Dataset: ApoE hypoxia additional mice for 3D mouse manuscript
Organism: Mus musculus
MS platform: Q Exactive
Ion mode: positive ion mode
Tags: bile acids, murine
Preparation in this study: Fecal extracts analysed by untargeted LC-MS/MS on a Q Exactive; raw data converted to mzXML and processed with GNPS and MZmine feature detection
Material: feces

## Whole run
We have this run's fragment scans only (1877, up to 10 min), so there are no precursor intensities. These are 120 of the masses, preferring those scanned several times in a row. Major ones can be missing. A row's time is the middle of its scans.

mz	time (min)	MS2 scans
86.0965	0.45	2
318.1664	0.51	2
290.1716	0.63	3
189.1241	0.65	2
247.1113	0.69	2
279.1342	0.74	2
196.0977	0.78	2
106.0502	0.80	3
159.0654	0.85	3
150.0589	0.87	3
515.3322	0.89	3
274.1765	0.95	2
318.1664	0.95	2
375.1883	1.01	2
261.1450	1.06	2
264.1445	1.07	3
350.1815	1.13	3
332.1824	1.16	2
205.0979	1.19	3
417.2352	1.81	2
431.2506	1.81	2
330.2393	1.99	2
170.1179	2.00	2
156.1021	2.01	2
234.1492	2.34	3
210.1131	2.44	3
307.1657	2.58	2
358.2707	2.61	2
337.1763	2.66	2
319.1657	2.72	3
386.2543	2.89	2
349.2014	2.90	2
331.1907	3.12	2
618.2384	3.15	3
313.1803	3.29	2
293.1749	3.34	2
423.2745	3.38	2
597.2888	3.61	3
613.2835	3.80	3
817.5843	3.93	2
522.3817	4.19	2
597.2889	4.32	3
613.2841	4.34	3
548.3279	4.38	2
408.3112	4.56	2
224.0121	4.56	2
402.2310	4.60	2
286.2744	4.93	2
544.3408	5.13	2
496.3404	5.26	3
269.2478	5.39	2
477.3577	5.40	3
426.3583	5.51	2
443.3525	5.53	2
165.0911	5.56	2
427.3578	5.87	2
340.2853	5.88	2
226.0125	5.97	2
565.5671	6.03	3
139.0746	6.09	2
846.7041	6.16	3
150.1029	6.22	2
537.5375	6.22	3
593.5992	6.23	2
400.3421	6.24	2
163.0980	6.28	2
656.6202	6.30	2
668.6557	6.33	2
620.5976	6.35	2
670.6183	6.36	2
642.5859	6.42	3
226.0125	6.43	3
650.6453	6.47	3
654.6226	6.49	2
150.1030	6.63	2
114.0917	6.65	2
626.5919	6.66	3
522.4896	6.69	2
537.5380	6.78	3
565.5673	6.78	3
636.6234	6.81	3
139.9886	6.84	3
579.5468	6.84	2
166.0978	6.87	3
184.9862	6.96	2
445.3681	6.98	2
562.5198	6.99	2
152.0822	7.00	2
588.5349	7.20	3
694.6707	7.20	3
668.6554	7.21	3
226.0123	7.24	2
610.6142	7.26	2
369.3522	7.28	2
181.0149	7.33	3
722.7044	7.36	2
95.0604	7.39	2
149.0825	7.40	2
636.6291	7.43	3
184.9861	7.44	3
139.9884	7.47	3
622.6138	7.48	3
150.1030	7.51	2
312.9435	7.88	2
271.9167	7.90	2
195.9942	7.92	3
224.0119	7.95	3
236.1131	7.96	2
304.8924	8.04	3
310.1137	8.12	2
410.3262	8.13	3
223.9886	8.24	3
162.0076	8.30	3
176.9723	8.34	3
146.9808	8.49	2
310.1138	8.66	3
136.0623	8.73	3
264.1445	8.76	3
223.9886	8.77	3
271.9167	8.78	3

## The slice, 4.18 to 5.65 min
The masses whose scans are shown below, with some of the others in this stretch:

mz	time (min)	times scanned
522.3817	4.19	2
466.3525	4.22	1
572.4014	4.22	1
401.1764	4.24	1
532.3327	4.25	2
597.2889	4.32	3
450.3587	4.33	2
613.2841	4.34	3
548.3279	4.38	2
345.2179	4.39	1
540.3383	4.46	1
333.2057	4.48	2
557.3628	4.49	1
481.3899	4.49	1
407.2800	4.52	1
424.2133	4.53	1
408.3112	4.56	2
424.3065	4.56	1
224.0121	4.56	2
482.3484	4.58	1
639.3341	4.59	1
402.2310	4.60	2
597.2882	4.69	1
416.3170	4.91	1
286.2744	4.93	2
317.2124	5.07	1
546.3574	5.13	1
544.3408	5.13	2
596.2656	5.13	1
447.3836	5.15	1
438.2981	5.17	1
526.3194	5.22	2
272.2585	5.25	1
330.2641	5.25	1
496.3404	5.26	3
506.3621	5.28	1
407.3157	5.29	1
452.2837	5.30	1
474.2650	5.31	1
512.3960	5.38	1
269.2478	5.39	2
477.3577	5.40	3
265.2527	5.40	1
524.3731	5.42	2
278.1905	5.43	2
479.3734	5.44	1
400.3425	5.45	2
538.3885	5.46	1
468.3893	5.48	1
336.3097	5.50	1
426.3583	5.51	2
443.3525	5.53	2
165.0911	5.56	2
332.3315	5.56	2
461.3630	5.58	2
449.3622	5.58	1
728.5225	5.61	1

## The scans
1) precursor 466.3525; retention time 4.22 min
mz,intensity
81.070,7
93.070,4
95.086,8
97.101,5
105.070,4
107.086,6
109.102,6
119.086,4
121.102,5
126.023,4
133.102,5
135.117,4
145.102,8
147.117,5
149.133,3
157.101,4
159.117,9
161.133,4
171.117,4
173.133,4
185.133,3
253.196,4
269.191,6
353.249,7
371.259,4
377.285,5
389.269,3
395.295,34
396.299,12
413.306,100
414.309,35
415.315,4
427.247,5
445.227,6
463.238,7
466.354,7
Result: C27H48NO5+; most likely C27H44O5 as [M+NH4]+. No structure assigned.
Possible structures for C27H44O5 [M+NH4]+ (probability):
  0.22 7beta,12alpha-Dihydroxy-3-oxo-5beta-cholestan-26-oic acid, CC(CCCC(C)C1CCC2C3C(O)CC4CC(=O)CCC4(C)C3CC(O)C12C)C(=O)O
  0.04 CC(CCC(O)C(C)C(=O)O)C1CCC2C3C(O)C=C4CC(O)CCC4(C)C3CCC12C
  0.04 C=CCC1C(O)C2C(CC(O)C3(C)C(C(C)CCC(=O)O)CCC23)C2(C)CCC(O)CC12
  0.70 not listed
Peak formulas, by exact mass:
  466.354 C27H48NO5+ (precursor)
  413.306 C27H41O3+ loss of 2 H2O + NH3
  395.295 C27H39O2+
  377.285 C27H37O+
  371.259 C24H35O3+
  353.249 C24H33O2+
  159.117 C12H15+
  157.101 C12H13+
  147.117 C11H15+
  145.102 C11H13+
  135.117 C10H15+
  133.102 C10H13+
  121.102 C9H13+
  119.086 C9H11+
  109.102 C8H13+
  107.086 C8H11+
  97.101 C7H13+
  95.086 C7H11+
  81.070 C6H9+

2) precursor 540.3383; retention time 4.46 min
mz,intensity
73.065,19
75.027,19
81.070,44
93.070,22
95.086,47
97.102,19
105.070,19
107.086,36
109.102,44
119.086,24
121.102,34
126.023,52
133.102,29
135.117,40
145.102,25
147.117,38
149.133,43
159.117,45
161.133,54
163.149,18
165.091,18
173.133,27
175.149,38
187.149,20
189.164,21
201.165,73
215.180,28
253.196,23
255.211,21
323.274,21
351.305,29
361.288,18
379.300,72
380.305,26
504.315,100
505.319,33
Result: Tentative composition C29H50NO6S+. The call may need more than this one scan.
Peak formulas, by exact mass:
  504.315 C29H46NO4S+ loss of 2 H2O
  379.300 C27H39O+
  361.288 C27H37+
  351.305 C26H39+
  323.274 C24H35+
  255.211 C19H27+
  253.196 C19H25+
  215.180 C16H23+
  201.165 C15H21+
  189.164 C14H21+
  187.149 C14H19+
  175.149 C13H19+
  173.133 C13H17+
  165.091 C10H13O2+
  163.149 C12H19+
  161.133 C12H17+
  159.117 C12H15+
  149.133 C11H17+
  147.117 C11H15+
  145.102 C11H13+
  135.117 C10H15+
  133.102 C10H13+
  126.023 C2H8NO3S+
  121.102 C9H13+
  119.086 C9H11+
  109.102 C8H13+
  107.086 C8H11+
  105.070 C8H9+
  97.102 C7H13+
  95.086 C7H11+
  93.070 C7H9+
  81.070 C6H9+
  75.027 C3H7S+
  73.065 C4H9O+

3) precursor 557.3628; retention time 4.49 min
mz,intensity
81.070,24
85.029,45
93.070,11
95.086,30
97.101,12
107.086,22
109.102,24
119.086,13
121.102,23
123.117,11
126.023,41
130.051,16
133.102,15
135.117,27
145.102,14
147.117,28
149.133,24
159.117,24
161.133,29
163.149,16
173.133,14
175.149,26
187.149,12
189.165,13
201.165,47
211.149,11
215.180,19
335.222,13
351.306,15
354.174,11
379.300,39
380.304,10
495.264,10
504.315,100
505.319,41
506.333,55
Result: C29H53N2O6S+; most likely C29H49NO6S as [M+NH4]+. No structure assigned. Class: Steroids and steroid derivatives.
Peak formulas, by exact mass:
  504.315 C29H46NO4S+ loss of 2 H2O + NH3
  354.174 C18H28NO4S+
  351.306 C26H39+
  335.222 C20H31O4+
  215.180 C16H23+
  211.149 C16H19+
  201.165 C15H21+
  189.165 C14H21+
  187.149 C14H19+
  175.149 C13H19+
  173.133 C13H17+
  163.149 C12H19+
  161.133 C12H17+
  159.117 C12H15+
  149.133 C11H17+
  147.117 C11H15+
  145.102 C11H13+
  135.117 C10H15+
  133.102 C10H13+
  130.051 C5H8NO3+
  126.023 C2H8NO3S+
  123.117 C9H15+
  121.102 C9H13+
  119.086 C9H11+
  109.102 C8H13+
  107.086 C8H11+
  97.101 C7H13+
  95.086 C7H11+
  93.070 C7H9+
  85.029 C4H5O2+
  81.070 C6H9+

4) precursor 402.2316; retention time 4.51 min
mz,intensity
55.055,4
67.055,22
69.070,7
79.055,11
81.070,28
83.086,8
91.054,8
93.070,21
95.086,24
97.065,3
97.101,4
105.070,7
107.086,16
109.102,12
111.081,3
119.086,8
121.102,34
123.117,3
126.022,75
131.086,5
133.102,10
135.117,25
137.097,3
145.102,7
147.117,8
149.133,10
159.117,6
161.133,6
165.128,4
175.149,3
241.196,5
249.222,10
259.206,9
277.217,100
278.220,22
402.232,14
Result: A weak lead: FA 18:3;O amide of taurine, C20H35NO5S, [M+H]+.
Peak formulas, by exact mass:
  402.232 C20H36NO5S+ (precursor)
  277.217 C18H29O2+ loss of C2H7NO3S
  259.206 C18H27O+
  249.222 C17H29O+ loss of C3H7NO4S
  241.196 C18H25+
  161.133 C12H17+
  159.117 C12H15+
  149.133 C11H17+
  147.117 C11H15+
  145.102 C11H13+
  135.117 C10H15+
  133.102 C10H13+
  131.086 C10H11+
  126.022 C2H8NO3S+
  121.102 C9H13+
  119.086 C9H11+
  109.102 C8H13+
  107.086 C8H11+
  105.070 C8H9+
  97.101 C7H13+
  95.086 C7H11+
  93.070 C7H9+
  91.054 C7H7+
  83.086 C6H11+
  81.070 C6H9+
  79.055 C6H7+
  69.070 C5H9+
  67.055 C5H7+

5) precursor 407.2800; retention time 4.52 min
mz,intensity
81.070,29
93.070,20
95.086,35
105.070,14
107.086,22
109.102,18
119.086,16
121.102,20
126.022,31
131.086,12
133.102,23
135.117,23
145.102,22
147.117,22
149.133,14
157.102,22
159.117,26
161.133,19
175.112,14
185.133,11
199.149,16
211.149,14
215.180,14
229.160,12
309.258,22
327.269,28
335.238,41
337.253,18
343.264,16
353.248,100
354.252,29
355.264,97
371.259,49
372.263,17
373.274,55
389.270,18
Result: Level 3: C24H38O5 | [M+H]+ | CC(CCC(=O)O)C1CCC2C3C(=O)C(O)C4CC(O)CCC4(C)C3CCC12C or isomer.
Peak formulas, by exact mass:
  389.270 C24H37O4+ loss of H2O
  371.259 C24H35O3+ loss of 2 H2O
  353.248 C24H33O2+ loss of 3 H2O
  343.264 C23H35O2+ loss of CH2O2 + H2O
  335.238 C24H31O+
  229.160 C16H21O+ loss of C8H18O4
  211.149 C16H19+
  199.149 C15H19+
  185.133 C14H17+
  175.112 C12H15O+
  161.133 C12H17+
  159.117 C12H15+
  157.102 C12H13+
  149.133 C11H17+
  147.117 C11H15+
  145.102 C11H13+
  135.117 C10H15+
  133.102 C10H13+
  131.086 C10H11+
  121.102 C9H13+
  119.086 C9H11+
  109.102 C8H13+
  107.086 C8H11+
  105.070 C8H9+
  95.086 C7H11+
  93.070 C7H9+
  81.070 C6H9+

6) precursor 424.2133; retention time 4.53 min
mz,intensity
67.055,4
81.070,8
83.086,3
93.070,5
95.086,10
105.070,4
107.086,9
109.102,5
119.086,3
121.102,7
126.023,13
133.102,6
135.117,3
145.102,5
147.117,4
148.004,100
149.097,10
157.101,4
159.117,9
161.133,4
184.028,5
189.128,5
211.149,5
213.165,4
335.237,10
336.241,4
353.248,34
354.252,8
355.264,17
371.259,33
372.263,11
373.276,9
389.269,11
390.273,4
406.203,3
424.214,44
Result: Elutes with scan 4, and the two masses fit one molecule, C20H35NO5S, as [M+H]+ there and [M+Na]+ here. That would make the ion C20H35NNaO5S+.
Peak formulas, by exact mass:
  424.214 C20H35NNaO5S+ (precursor)
  189.128 C13H17O+
  184.028 C4H10NO5S+
  161.133 C12H17+
  159.117 C12H15+
  157.101 C12H13+
  149.097 C10H13O+
  148.004 C2H7NNaO3S+
  147.117 C11H15+
  145.102 C11H13+
  133.102 C10H13+
  126.023 C2H8NO3S+
  121.102 C9H13+
  109.102 C8H13+
  107.086 C8H11+
  105.070 C8H9+
  95.086 C7H11+
  93.070 C7H9+
  81.070 C6H9+

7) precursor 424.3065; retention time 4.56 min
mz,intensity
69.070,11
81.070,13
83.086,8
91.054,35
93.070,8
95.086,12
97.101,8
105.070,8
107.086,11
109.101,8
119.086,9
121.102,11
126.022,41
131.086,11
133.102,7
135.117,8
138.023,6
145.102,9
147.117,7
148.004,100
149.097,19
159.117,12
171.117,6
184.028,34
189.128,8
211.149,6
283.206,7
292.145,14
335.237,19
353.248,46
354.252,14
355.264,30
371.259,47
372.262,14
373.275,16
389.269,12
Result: Elutes with scan 5, and the two masses fit one molecule, C24H38O5, as [M+H]+ there and [M+NH4]+ here. The ion is then C24H42NO5+.

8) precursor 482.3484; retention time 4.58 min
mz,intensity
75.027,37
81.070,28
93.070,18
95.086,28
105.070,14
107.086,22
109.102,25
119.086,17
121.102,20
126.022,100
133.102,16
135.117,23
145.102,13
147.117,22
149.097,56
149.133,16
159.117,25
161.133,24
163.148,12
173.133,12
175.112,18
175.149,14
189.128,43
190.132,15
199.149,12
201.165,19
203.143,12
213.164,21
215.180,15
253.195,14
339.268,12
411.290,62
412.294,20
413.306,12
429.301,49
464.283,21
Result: Tentative composition C27H48NO6+.
Peak formulas, by exact mass:
  429.301 C27H41O4+ loss of 2 H2O + NH3
  411.290 C27H39O3+
  339.268 C24H35O+
  253.195 C19H25+
  215.180 C16H23+
  213.164 C16H21+
  203.143 C14H19O+
  201.165 C15H21+
  199.149 C15H19+
  189.128 C13H17O+
  175.149 C13H19+
  175.112 C12H15O+
  173.133 C13H17+
  163.148 C12H19+
  161.133 C12H17+
  159.117 C12H15+
  149.133 C11H17+
  149.097 C10H13O+
  147.117 C11H15+
  145.102 C11H13+
  135.117 C10H15+
  133.102 C10H13+
  121.102 C9H13+
  119.086 C9H11+
  109.102 C8H13+
  107.086 C8H11+
  105.070 C8H9+
  95.086 C7H11+
  93.070 C7H9+
  81.070 C6H9+

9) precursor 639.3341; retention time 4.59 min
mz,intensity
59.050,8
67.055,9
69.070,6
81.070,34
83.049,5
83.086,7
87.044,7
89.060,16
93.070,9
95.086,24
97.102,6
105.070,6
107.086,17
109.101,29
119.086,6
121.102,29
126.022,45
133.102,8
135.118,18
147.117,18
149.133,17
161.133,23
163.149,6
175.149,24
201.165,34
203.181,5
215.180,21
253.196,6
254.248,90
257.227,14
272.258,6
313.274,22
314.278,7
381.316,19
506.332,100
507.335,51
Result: C29H55N2O9S2+; most likely C29H51NO9S2 as [M+NH4]+. No structure assigned.
Peak formulas, by exact mass:
  507.335 C26H51O7S+ loss of C3H4N2O2S
  381.316 C27H41O+
  313.274 C19H37O3+
  272.258 C16H34NO2+
  257.227 C19H29+
  254.248 C16H32NO+
  253.196 C19H25+
  215.180 C16H23+
  203.181 C15H23+
  201.165 C15H21+
  175.149 C13H19+
  163.149 C12H19+
  161.133 C12H17+
  149.133 C11H17+
  147.117 C11H15+
  135.118 C10H15+
  133.102 C10H13+
  126.022 C2H8NO3S+
  121.102 C9H13+
  119.086 C9H11+
  109.101 C8H13+
  107.086 C8H11+
  105.070 C8H9+
  97.102 C7H13+
  95.086 C7H11+
  93.070 C7H9+
  89.060 C4H9O2+
  87.044 C4H7O2+
  83.086 C6H11+
  83.049 C5H7O+
  81.070 C6H9+
  69.070 C5H9+
  67.055 C5H7+
  59.050 C3H7O+

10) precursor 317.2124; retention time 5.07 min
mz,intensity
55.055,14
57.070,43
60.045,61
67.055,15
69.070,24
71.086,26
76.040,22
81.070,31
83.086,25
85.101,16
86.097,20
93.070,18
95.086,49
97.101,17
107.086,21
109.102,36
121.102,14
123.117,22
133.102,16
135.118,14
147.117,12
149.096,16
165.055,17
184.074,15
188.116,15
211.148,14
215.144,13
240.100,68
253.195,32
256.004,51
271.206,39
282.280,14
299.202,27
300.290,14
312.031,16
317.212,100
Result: Mass differences fit H2O to 299.202, CH2O2 to 271.206. Low-mass fragments fit 147.117 C11H15+, 135.118 C10H15+, 133.102 C10H13+, 123.117 C9H15+, 121.102 C9H13+, 109.102 C8H13+, 107.086 C8H11+, 97.101 C7H13+, 95.086 C7H11+, 93.070 C7H9+, 86.097 C5H12N+, 85.101 C6H13+, 83.086 C6H11+, 81.070 C6H9+, 76.040 C2H6NO2+, 71.086 C5H11+, 69.070 C5H9+, 67.055 C5H7+, 60.045 C2H6NO+, 57.070 C4H9+, 55.055 C4H7+.

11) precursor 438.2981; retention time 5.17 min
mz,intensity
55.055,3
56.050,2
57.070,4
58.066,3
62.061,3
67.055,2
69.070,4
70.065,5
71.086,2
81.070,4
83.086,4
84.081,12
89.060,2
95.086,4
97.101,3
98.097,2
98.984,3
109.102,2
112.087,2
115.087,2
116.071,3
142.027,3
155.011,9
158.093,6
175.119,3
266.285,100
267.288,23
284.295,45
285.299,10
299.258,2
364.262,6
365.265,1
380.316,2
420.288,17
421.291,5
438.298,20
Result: [M+H]+ of C21H44NO6P. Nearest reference: LPE O-16:1; the fit is partial.
Peak formulas, by exact mass:
  438.298 C21H45NO6P+ (precursor)
  420.288 C21H43NO5P+ loss of H2O
  364.262 C18H39NO4P+ loss of C3H6O2
  284.295 C18H38NO+ loss of C3H7O5P
  266.285 C18H36N+ loss of C3H9O6P
  155.011 C3H8O5P+
  142.027 C2H9NO4P+
  98.984 H4O4P+
  98.097 C6H12N+
  97.101 C7H13+
  95.086 C7H11+
  84.081 C5H10N+
  83.086 C6H11+
  81.070 C6H9+

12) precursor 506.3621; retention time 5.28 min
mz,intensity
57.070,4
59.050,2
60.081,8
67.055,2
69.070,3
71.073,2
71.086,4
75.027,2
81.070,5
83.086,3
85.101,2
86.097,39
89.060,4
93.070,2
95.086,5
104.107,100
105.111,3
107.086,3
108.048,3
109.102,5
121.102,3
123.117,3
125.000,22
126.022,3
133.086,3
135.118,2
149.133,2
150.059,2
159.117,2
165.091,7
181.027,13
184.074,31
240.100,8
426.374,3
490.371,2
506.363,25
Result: C26H53NO6P+; most likely C26H52NO6P as [M+H]+. No structure assigned.
Peak formulas, by exact mass:
  506.363 C26H53NO6P+ (precursor)
  240.100 C8H19NO5P+
  184.074 C5H15NO4P+
  181.027 C5H10O5P+
  165.091 C10H13O2+
  125.000 C2H6O4P+
  109.102 C8H13+
  104.107 C5H14NO+
  95.086 C7H11+
  86.097 C5H12N+
  81.070 C6H9+
  71.086 C5H11+
  60.081 C3H10N+
  57.070 C4H9+

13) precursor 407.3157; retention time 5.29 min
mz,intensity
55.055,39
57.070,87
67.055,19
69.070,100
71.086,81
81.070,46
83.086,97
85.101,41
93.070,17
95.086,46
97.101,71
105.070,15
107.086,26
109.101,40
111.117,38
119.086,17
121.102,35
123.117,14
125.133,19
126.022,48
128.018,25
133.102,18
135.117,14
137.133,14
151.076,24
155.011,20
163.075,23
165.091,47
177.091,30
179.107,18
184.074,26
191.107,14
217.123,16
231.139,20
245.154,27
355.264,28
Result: Low-mass fragments fit 137.133 C10H17+, 135.117 C10H15+, 133.102 C10H13+, 125.133 C9H17+, 123.117 C9H15+, 121.102 C9H13+, 119.086 C9H11+, 111.117 C8H15+, 109.101 C8H13+, 107.086 C8H11+, 105.070 C8H9+, 97.101 C7H13+, 95.086 C7H11+, 93.070 C7H9+, 85.101 C6H13+, 83.086 C6H11+, 81.070 C6H9+, 71.086 C5H11+, 69.070 C5H9+, 67.055 C5H7+, 57.070 C4H9+, 55.055 C4H7+.

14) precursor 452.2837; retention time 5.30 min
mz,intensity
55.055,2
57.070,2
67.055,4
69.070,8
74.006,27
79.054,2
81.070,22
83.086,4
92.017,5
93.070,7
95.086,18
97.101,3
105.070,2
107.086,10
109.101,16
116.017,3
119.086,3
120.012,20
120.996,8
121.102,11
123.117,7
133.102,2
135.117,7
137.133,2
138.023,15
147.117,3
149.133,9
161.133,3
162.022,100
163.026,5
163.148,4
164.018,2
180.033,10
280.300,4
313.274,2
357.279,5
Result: [M+H]+ of C25H41NO4S; best candidate, uncertain: CC(=O)NC(CS(=O)CC=C(C)CCC=C(C)CCC=C(C)CCC=C(C)C)C(=O)O.
Possible structures for C25H41NO4S [M+H]+ (probability):
  0.53 CC(=O)NC(CS(=O)CC=C(C)CCC=C(C)CCC=C(C)CCC=C(C)C)C(=O)O
  0.47 not listed
Peak formulas, by exact mass:
  357.279 C24H37O2+ loss of CH5NO2S
  180.033 C5H10NO4S+
  163.148 C12H19+
  162.022 C5H8NO3S+
  149.133 C11H17+
  138.023 C3H8NO3S+
  135.117 C10H15+
  123.117 C9H15+
  121.102 C9H13+
  120.996 C3H5O3S+
  120.012 C3H6NO2S+
  109.101 C8H13+
  107.086 C8H11+
  95.086 C7H11+
  93.070 C7H9+
  92.017 C2H6NOS+
  81.070 C6H9+
  74.006 C2H4NS+
  69.070 C5H9+
  67.055 C5H7+

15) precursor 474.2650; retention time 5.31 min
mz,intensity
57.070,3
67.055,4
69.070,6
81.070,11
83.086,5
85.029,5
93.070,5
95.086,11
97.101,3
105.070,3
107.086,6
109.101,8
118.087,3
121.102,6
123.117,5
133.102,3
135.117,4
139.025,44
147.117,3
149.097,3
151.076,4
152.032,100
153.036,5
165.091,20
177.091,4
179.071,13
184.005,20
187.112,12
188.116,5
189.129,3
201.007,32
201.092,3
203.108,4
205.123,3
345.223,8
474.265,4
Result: Appears at about the same time as scan 14, and together they fit one molecule, C25H41NO4S, as [M+H]+ there and [M+Na]+ here. So this ion is probably C25H41NNaO4S+.
Possible structures for C25H41NO4S [M+Na]+ (probability):
  0.43 CC(=O)NC(CS(=O)CC=C(C)CCC=C(C)CCC=C(C)CCC=C(C)C)C(=O)O
  0.57 not listed
Peak formulas, by exact mass:
  474.265 C25H41NNaO4S+ (precursor)
  345.223 C20H34NaOS+ loss of C5H7NO3
  187.112 C13H15O+
  184.005 C5H7NNaO3S+
  179.071 C10H11O3+
  165.091 C10H13O2+
  152.032 C5H7NNaO3+
  151.076 C9H11O2+
  123.117 C9H15+
  121.102 C9H13+
  109.101 C8H13+
  107.086 C8H11+
  95.086 C7H11+
  93.070 C7H9+
  85.029 C4H5O2+
  83.086 C6H11+
  81.070 C6H9+
  69.070 C5H9+
  67.055 C5H7+

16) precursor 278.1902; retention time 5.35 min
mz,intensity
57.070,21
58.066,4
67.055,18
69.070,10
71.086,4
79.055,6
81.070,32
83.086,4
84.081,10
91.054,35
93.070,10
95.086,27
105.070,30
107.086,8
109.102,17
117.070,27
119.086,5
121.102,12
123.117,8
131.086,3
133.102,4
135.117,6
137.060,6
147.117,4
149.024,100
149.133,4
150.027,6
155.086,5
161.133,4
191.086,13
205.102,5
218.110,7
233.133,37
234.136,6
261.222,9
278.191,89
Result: The ion is C20H24N+.
Peak formulas, by exact mass:
  278.191 C20H24N+ (precursor)
  233.133 C18H17+ loss of C2H7N
  205.102 C16H13+ loss of C4H11N
  191.086 C15H11+ loss of C5H13N
  155.086 C12H11+ loss of C8H13N
  149.133 C11H17+ loss of C9H7N
  135.117 C10H15+ loss of C10H9N
  123.117 C9H15+ loss of C11H9N
  121.102 C9H13+ loss of C11H11N
  119.086 C9H11+ loss of C11H13N
  117.070 C9H9+ loss of C11H15N
  109.102 C8H13+ loss of C12H11N
  107.086 C8H11+ loss of C12H13N
  105.070 C8H9+ loss of C12H15N
  95.086 C7H11+ loss of C13H13N
  93.070 C7H9+ loss of C13H15N
  91.054 C7H7+ loss of C13H17N
  84.081 C5H10N+ loss of C15H14
  81.070 C6H9+ loss of C14H15N
  79.055 C6H7+ loss of C14H17N
  69.070 C5H9+
  67.055 C5H7+
  57.070 C4H9+

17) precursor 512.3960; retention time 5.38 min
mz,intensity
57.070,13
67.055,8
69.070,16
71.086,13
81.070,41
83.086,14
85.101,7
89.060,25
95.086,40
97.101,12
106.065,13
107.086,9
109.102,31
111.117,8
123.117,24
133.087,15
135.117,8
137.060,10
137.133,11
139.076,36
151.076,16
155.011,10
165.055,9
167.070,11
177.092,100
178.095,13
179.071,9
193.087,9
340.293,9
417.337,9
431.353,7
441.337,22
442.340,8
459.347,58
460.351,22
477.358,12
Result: Tentative composition C29H54NO6+. The call may need more than this one scan.
Peak formulas, by exact mass:
  477.358 C29H49O5+ loss of H2O + NH3
  459.347 C29H47O4+ loss of 2 H2O + NH3
  441.337 C29H45O3+
  431.353 C28H47O3+
  417.337 C27H45O3+
  193.087 C11H13O3+
  179.071 C10H11O3+
  177.092 C11H13O2+
  167.070 C9H11O3+
  165.055 C9H9O3+
  151.076 C9H11O2+
  139.076 C8H11O2+
  137.133 C10H17+
  137.060 C8H9O2+
  135.117 C10H15+
  123.117 C9H15+
  111.117 C8H15+
  109.102 C8H13+
  107.086 C8H11+
  97.101 C7H13+
  95.086 C7H11+
  85.101 C6H13+
  83.086 C6H11+
  81.070 C6H9+
  71.086 C5H11+
  69.070 C5H9+
  67.055 C5H7+
  57.070 C4H9+

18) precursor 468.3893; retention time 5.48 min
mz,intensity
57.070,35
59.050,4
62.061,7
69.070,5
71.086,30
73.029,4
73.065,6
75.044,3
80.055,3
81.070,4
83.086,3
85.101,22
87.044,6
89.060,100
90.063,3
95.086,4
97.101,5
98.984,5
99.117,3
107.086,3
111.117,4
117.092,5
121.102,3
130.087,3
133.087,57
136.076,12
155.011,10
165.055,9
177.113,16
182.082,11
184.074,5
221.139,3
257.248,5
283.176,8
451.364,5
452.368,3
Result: [M+NH4]+ of C24H50O7; a weak lead is Hexaethylene glycol monododecyl ether, CCCCCCCCCCCCOCCOCCOCCOCCOCCOCCO or something close to it.
Peak formulas, by exact mass:
  451.364 C24H51O7+ loss of NH3
  283.176 C12H27O7+ loss of C12H27N
  257.248 C16H33O2+
  117.092 C6H13O2+
  97.101 C7H13+
  95.086 C7H11+
  87.044 C4H7O2+
  85.101 C6H13+
  81.070 C6H9+
  73.065 C4H9O+
  71.086 C5H11+
  69.070 C5H9+
  59.050 C3H7O+
  57.070 C4H9+

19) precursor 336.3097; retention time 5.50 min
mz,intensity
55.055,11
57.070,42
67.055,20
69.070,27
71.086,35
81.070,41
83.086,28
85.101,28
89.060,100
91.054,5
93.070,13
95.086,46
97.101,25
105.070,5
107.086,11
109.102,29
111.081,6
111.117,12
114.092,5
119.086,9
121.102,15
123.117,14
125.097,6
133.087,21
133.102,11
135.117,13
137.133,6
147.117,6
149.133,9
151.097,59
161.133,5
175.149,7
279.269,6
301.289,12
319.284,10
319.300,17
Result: [M+NH4]+ of C18H38O4; probably Triethylene Glycol Monododecyl Ether, CCCCCCCCCCCCOCCOCCOCCO or a near isomer.
Possible structures for C18H38O4 [M+NH4]+ (probability):
  0.44 Triethylene Glycol Monododecyl Ether, CCCCCCCCCCCCOCCOCCOCCO
  0.56 not listed
Peak formulas, by exact mass:
  319.284 C18H39O4+ loss of NH3
  175.149 C13H19+
  161.133 C12H17+
  151.097 C6H15O4+ loss of C12H27N
  149.133 C11H17+
  147.117 C11H15+
  137.133 C10H17+
  135.117 C10H15+
  133.102 C10H13+
  125.097 C8H13O+
  123.117 C9H15+
  121.102 C9H13+
  119.086 C9H11+
  111.117 C8H15+
  111.081 C7H11O+
  109.102 C8H13+
  107.086 C8H11+
  105.070 C8H9+
  97.101 C7H13+
  95.086 C7H11+
  93.070 C7H9+
  91.054 C7H7+
  85.101 C6H13+
  83.086 C6H11+
  81.070 C6H9+
  71.086 C5H11+
  69.070 C5H9+
  67.055 C5H7+
  57.070 C4H9+
  55.055 C4H7+

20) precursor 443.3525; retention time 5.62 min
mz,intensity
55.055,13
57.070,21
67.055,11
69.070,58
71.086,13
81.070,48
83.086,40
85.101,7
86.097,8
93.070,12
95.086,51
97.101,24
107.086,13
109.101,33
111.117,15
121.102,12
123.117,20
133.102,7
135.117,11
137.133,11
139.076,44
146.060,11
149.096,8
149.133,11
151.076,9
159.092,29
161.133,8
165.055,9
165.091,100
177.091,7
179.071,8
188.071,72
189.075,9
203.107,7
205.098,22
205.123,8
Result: The ion is C29H47O3+. Class: Prenol lipids. This scan alone may not settle the call.
Peak formulas, by exact mass:
  205.123 C13H17O2+
  203.107 C13H15O2+
  179.071 C10H11O3+
  177.091 C11H13O2+
  165.091 C10H13O2+
  165.055 C9H9O3+
  161.133 C12H17+
  151.076 C9H11O2+
  149.133 C11H17+
  149.096 C10H13O+
  139.076 C8H11O2+
  137.133 C10H17+
  135.117 C10H15+
  133.102 C10H13+
  123.117 C9H15+
  121.102 C9H13+
  111.117 C8H15+
  109.101 C8H13+
  107.086 C8H11+
  97.101 C7H13+
  95.086 C7H11+
  93.070 C7H9+
  85.101 C6H13+
  83.086 C6H11+
  81.070 C6H9+
  71.086 C5H11+
  69.070 C5H9+
  67.055 C5H7+
  57.070 C4H9+
  55.055 C4H7+

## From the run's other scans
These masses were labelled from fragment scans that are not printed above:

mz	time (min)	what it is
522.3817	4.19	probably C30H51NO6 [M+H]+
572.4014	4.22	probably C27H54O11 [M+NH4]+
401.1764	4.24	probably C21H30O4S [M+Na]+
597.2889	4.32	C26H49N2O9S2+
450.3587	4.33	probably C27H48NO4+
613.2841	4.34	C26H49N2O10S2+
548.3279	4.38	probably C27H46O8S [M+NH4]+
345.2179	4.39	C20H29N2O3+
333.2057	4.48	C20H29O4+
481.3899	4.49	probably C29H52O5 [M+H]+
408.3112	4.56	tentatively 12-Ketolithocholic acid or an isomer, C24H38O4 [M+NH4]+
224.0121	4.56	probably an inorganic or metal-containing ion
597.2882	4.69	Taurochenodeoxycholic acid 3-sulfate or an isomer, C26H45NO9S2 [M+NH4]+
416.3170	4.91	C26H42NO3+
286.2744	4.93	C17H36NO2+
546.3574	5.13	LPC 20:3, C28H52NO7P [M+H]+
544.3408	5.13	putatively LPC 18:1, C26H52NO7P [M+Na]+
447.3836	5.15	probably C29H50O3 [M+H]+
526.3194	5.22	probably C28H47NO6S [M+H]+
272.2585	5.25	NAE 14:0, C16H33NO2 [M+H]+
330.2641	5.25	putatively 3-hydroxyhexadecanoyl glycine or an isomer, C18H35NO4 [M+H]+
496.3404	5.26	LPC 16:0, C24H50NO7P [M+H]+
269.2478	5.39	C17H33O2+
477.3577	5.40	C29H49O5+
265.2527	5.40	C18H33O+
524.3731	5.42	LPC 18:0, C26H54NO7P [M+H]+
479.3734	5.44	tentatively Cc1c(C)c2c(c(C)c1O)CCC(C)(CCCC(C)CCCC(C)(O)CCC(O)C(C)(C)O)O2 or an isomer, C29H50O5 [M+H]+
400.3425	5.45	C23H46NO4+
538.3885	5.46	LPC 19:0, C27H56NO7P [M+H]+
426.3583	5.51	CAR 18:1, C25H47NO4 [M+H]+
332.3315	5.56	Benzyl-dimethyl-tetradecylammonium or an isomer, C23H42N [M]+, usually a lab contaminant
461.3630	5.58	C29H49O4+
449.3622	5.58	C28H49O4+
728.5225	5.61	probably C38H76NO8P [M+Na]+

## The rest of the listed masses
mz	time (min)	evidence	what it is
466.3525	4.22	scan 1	probably C27H44O5 [M+NH4]+
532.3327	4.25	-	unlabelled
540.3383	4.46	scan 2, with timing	probably [M+H]+ of the molecule that gives 557.3628 (C29H49NO6S)
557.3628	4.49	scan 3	probably C29H49NO6S [M+NH4]+
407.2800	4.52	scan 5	tentatively CC(CCC(=O)O)C1CCC2C3C(=O)C(O)C4CC(O)CCC4(C)C3CCC12C or an isomer, C24H38O5 [M+H]+
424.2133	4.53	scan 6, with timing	probably [M+Na]+ of the molecule that gives 402.2310 (tentatively FA 18:3;O amide of taurine)
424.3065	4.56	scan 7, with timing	probably [M+NH4]+ of the molecule that gives 407.2800 (C24H38O5)
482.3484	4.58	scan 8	tentatively C27H48NO6+
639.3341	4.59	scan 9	probably C29H51NO9S2 [M+NH4]+
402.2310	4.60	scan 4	tentatively FA 18:3;O amide of taurine, C20H35NO5S [M+H]+
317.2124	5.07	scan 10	unlabelled
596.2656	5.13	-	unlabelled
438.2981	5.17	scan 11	tentatively LPE O-16:1 or an isomer, C21H44NO6P [M+H]+
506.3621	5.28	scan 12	probably C26H52NO6P [M+H]+
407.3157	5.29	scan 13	unlabelled
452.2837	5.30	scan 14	tentatively CC(=O)NC(CS(=O)CC=C(C)CCC=C(C)CCC=C(C)CCC=C(C)C)C(=O)O, C25H41NO4S [M+H]+
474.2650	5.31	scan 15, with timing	probably [M+Na]+ of the molecule that gives 452.2837 (C25H41NO4S)
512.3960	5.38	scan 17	tentatively C29H54NO6+
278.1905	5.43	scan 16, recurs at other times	C20H24N+ (perhaps background, or a peak's tail)
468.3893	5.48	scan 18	tentatively Hexaethylene glycol monododecyl ether or an isomer, C24H50O7 [M+NH4]+, usually a lab contaminant
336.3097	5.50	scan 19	likely Triethylene Glycol Monododecyl Ether or an isomer, C18H38O4 [M+NH4]+, usually a lab contaminant
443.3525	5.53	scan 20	probably C29H47O3+
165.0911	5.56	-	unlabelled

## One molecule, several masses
- At 4.49 min, 2 masses probably come from one molecule, C29H49NO6S: 557.3628 [M+NH4]+ and 540.3383 [M+H]+.
- At 4.52 min, 2 masses probably come from one molecule, tentatively CC(CCC(=O)O)C1CCC2C3C(=O)C(O)C4CC(O)CCC4(C)C3CCC12C or an isomer (C24H38O5): 407.2800 [M+H]+ and 424.3065 [M+NH4]+.
- At 4.60 min, 2 masses probably come from one molecule, tentatively FA 18:3;O amide of taurine (C20H35NO5S): 402.2310 [M+H]+ and 424.2133 [M+Na]+.
- At 5.30 min, 2 masses probably come from one molecule, tentatively CC(=O)NC(CS(=O)CC=C(C)CCC=C(C)CCC=C(C)CCC=C(C)C)C(=O)O (C25H41NO4S): 452.2837 [M+H]+ and 474.2650 [M+Na]+.